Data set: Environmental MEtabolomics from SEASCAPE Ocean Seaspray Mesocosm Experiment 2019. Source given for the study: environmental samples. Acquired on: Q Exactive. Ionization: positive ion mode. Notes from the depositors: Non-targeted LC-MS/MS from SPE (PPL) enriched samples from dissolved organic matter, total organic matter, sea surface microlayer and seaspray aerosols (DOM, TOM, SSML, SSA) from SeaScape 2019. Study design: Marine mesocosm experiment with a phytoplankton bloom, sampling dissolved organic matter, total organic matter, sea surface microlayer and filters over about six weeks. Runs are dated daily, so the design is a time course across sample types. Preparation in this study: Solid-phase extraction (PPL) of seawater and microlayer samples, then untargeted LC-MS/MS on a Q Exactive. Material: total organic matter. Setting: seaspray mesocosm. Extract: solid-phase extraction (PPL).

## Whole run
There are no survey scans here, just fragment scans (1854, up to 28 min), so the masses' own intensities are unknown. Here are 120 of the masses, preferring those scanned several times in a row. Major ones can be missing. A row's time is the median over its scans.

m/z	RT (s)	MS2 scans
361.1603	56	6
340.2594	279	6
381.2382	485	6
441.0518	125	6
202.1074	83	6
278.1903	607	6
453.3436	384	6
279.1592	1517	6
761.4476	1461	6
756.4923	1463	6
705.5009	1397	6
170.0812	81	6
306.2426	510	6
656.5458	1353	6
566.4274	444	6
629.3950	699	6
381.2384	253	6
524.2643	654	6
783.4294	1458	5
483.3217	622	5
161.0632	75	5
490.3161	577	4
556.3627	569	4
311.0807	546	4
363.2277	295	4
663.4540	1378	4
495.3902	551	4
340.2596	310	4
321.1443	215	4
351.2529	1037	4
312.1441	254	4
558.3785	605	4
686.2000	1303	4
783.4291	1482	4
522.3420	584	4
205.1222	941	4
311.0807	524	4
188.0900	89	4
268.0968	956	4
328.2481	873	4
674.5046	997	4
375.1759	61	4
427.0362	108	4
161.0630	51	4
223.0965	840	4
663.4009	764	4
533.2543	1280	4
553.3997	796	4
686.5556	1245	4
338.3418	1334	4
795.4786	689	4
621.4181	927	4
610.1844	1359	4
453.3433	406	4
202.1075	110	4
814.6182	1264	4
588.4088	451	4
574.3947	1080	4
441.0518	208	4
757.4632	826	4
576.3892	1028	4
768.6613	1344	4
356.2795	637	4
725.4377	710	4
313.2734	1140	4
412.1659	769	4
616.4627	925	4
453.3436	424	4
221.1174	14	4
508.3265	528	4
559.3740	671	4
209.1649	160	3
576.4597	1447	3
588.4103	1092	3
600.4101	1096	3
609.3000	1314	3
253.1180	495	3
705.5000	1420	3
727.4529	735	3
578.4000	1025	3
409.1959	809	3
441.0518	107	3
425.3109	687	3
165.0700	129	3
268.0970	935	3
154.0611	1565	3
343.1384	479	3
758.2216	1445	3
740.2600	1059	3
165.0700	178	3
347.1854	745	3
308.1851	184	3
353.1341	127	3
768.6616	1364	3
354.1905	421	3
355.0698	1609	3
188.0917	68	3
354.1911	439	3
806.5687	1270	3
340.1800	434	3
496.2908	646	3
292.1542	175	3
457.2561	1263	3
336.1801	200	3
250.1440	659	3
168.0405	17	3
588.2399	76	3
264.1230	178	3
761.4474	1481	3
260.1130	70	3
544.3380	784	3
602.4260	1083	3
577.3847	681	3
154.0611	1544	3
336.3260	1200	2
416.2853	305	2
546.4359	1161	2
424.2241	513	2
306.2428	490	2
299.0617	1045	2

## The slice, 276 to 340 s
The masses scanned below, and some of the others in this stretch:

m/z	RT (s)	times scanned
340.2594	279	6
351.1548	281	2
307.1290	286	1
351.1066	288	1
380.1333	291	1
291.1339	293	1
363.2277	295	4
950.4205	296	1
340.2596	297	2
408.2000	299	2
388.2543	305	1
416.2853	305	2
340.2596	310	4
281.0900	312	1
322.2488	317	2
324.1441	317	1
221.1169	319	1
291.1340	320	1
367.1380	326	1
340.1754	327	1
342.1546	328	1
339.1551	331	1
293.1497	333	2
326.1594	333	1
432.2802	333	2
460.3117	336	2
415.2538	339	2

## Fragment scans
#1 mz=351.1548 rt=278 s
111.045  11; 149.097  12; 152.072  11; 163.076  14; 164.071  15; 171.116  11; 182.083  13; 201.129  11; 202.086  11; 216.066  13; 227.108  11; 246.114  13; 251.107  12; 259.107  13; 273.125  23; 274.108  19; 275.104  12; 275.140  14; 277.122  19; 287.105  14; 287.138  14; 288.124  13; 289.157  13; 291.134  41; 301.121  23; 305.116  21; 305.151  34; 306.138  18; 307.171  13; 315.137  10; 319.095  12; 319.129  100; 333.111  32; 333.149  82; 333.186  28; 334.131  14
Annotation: Mass differences fit CH4O to 319.129, C2H4O2 to 291.134, CH2O2 + H2O to 287.138.

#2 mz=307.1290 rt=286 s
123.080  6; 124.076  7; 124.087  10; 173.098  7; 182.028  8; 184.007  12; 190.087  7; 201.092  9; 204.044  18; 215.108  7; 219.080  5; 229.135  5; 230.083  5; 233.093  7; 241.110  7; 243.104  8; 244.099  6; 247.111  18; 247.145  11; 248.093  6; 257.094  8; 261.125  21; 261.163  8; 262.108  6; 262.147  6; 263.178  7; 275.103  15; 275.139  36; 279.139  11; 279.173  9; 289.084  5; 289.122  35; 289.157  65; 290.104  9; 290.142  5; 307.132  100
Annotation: Mass differences fit CH4O to 275.103.

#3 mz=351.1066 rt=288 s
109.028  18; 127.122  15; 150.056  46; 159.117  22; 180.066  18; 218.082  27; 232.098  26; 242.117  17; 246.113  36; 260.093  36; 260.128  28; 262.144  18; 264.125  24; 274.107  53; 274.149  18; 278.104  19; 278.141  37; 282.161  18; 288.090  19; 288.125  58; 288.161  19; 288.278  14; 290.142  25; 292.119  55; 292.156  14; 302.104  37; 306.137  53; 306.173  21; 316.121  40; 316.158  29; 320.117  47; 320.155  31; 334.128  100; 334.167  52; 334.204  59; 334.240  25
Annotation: Small ions: 159.117 C12H15+.

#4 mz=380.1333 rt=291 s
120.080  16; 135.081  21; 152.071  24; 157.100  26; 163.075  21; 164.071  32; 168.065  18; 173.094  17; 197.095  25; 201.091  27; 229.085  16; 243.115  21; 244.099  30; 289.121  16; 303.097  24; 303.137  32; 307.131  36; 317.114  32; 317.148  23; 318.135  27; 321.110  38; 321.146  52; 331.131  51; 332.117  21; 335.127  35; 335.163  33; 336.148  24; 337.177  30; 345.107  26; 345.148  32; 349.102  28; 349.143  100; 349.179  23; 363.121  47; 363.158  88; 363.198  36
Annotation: Small ions: 168.065 C8H10NO3+, 152.071 C8H10NO2+, 135.081 C9H11O+.

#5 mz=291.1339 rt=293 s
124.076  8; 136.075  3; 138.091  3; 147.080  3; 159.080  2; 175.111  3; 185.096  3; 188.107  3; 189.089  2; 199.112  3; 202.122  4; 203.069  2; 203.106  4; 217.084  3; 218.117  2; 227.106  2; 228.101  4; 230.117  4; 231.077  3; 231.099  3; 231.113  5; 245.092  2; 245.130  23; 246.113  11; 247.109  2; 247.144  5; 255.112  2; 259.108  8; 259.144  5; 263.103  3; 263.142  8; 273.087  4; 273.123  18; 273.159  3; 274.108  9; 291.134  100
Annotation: Peaks explained: 274.108 C15H16NO4+, 273.123 C15H17N2O3+, 259.108 C14H15N2O3+, 246.113 C14H16NO3+. The ion is C15H19N2O4+. (p = 0.98)

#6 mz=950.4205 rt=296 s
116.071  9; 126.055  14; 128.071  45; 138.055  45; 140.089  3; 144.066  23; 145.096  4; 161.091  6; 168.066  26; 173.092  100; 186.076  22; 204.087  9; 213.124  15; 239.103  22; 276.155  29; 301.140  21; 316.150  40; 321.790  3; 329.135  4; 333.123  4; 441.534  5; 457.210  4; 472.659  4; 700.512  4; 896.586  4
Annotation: Peaks explained: 316.150 C13H22N3O6+, 276.155 C11H22N3O5+, 173.092 C7H13N2O3+, 168.066 C8H10NO3+, 138.055 C7H8NO2+, 128.071 C6H10NO2+. Ion C39H64N7O20+, likely [M+H]+ of C39H63N7O20; structure open. (p = 0.98) Likely class: Carboxylic acids and derivatives.

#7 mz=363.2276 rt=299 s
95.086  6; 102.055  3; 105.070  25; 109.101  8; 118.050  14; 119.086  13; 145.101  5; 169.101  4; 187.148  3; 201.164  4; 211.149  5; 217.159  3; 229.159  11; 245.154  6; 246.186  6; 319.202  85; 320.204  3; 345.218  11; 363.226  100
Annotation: Fragments: 319.202 C18H27N2O3+, 119.086 C9H11+, 118.050 C4H8NO3+, 105.070 C8H9+. Best ion formula, uncertain: C20H31N2O4+. (p = 0.79)

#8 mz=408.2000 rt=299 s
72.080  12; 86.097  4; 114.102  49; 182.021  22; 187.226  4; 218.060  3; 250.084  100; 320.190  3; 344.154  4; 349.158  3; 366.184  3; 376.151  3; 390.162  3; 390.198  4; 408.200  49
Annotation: Small ions: 114.102 C5H12N3+, 72.080 C4H10N+.

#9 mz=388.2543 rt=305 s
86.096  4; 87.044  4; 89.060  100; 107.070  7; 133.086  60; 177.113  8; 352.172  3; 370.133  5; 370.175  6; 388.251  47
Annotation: Assigned ions: 177.113 C8H17O4+, 133.086 C6H13O3+, 107.070 C4H11O3+, 89.060 C4H9O2+. Best structure, with high confidence: Octaethylene glycol, OCCOCCOCCOCCOCCOCCOCCOCCO (C16H34O9, [M+NH4]+). (p = 0.91). Likely class: Organooxygen compounds.
Candidates for C16H34O9 [M+NH4]+, with the chance of each: Octaethylene glycol, OCCOCCOCCOCCOCCOCCOCCOCCO (0.91); other (0.09)

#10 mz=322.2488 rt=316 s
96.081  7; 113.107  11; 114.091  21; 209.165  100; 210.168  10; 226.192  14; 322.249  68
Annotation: Fragment formulas: 226.192 C12H24N3O+, 209.165 C12H21N2O+, 114.091 C6H12NO+, 113.107 C6H13N2+. Best ion formula, uncertain: C18H32N3O2+. (p = 0.83)

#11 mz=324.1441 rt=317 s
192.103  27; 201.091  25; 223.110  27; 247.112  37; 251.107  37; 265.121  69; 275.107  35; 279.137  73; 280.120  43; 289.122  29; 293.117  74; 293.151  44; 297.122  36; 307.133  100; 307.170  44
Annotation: Best ion formula, uncertain: C16H22NO6+. Another ion of the same compound would help confirm this. Much of the strong signal is not assigned to this ion.

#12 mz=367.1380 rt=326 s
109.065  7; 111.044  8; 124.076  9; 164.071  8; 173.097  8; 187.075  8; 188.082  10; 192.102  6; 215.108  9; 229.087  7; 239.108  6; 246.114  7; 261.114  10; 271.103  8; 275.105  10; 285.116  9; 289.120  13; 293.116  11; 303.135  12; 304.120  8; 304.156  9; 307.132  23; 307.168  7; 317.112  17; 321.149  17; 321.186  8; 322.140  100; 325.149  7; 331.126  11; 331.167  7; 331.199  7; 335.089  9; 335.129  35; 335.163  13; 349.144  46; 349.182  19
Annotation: Small ions: 124.076 C7H10NO+, 111.044 C6H7O2+.

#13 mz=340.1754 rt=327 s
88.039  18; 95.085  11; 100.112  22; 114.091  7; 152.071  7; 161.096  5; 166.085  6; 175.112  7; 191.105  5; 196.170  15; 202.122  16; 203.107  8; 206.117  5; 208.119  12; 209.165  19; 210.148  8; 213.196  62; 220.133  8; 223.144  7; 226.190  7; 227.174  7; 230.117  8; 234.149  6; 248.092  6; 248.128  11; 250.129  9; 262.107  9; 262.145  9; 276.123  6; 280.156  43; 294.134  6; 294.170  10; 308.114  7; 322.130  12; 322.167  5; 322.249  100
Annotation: Assigned product ions: 100.112 C6H14N+, 88.039 C3H6NO2+. Ion C17H26NO6+, likely [M+H]+ of C17H25NO6; structure open.

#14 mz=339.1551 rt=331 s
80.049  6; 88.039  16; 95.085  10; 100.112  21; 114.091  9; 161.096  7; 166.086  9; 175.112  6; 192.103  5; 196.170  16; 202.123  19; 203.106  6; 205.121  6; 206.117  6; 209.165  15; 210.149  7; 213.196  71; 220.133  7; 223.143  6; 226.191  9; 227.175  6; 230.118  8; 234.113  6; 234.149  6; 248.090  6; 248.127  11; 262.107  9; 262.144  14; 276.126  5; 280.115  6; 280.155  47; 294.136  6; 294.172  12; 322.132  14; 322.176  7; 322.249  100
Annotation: Best ion formula, uncertain: C16H23N2O6+. The call may need more than this one scan.

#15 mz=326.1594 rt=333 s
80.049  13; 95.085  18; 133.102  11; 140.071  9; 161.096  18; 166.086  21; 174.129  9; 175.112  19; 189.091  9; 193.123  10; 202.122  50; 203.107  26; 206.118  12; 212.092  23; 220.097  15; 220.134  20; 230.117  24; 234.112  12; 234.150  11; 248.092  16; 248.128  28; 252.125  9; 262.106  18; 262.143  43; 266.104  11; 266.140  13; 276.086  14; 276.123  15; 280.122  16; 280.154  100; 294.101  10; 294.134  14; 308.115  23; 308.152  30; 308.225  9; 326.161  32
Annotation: Assigned product ions: 280.154 C15H22NO4+, 262.143 C15H20NO3+, 202.122 C13H16NO+. Ion C16H24NO6+, likely [M+H]+ of C16H23NO6; structure open. (p = 0.94). Likely class: Carboxylic acids and derivatives.
Candidates for C16H23NO6 [M+H]+, with the chance of each: COC(=O)CC1C(C(C)=CC=CC(C)C(=O)O)CNC1C(=O)O (in silico) (0.09); CC(=CC=CC(C)(C)C(=O)O)C1CNC(C(=O)O)C1CC(=O)O (0.06); COC(=O)C(C)C=CC=C(C)C1CNC(C(=O)O)C1CC(=O)O (in silico) (0.03); other (0.82)

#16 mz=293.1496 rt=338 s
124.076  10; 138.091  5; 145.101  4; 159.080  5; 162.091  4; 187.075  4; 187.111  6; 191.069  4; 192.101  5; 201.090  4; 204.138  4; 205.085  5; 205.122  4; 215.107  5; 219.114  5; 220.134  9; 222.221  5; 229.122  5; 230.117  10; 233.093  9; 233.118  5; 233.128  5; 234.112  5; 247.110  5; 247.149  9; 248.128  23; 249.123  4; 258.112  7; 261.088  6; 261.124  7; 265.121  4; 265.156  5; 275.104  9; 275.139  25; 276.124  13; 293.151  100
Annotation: Assigned ions: 276.124 C15H18NO4+, 275.139 C15H19N2O3+, 248.128 C14H18NO3+. Ion C15H21N2O4+, likely [M+H]+ of C15H20N2O4; structure open. (p = 0.71).
Candidates for C15H20N2O4 [M+H]+, with the chance of each: Epiderstatin, CC1CC(C)C(O)=NC1=CC(=O)CC1CC(=O)N=C(O)C1 (0.05); Bripiodionen, CC(C)C1OC(=C2C(=O)C(CC(N)=O)N=C2O)C=CC1C (0.05); other (0.90)

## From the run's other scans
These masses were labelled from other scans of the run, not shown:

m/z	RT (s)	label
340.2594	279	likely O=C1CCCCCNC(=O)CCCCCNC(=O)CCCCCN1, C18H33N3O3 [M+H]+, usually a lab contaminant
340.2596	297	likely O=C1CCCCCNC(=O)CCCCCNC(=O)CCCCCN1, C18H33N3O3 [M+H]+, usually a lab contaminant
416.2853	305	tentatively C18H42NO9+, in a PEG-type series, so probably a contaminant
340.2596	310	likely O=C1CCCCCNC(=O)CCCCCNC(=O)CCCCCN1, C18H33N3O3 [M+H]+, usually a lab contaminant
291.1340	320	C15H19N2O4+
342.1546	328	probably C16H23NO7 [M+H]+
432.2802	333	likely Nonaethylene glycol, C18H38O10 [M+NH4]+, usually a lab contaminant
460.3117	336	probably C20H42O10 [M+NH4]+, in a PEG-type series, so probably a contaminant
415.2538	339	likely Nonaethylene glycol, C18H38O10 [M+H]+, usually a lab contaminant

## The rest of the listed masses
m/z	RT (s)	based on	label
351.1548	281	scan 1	not assigned
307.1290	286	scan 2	not assigned
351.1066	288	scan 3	not assigned
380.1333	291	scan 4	not assigned
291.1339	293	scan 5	C15H19N2O4+
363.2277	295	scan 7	tentatively C20H31N2O4+
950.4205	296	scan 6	probably C39H63N7O20 [M+H]+
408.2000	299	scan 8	not assigned
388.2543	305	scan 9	Octaethylene glycol, C16H34O9 [M+NH4]+, usually a lab contaminant
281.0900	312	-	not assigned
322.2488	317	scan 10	tentatively C18H32N3O2+
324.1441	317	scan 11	tentatively C16H22NO6+ (the spectrum may be mixed)
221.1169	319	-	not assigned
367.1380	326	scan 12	not assigned
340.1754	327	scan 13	probably C17H25NO6 [M+H]+
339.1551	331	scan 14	tentatively C16H23N2O6+
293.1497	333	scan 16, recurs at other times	probably C15H20N2O4 [M+H]+ (perhaps background, or a peak's tail)
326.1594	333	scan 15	probably C16H23NO6 [M+H]+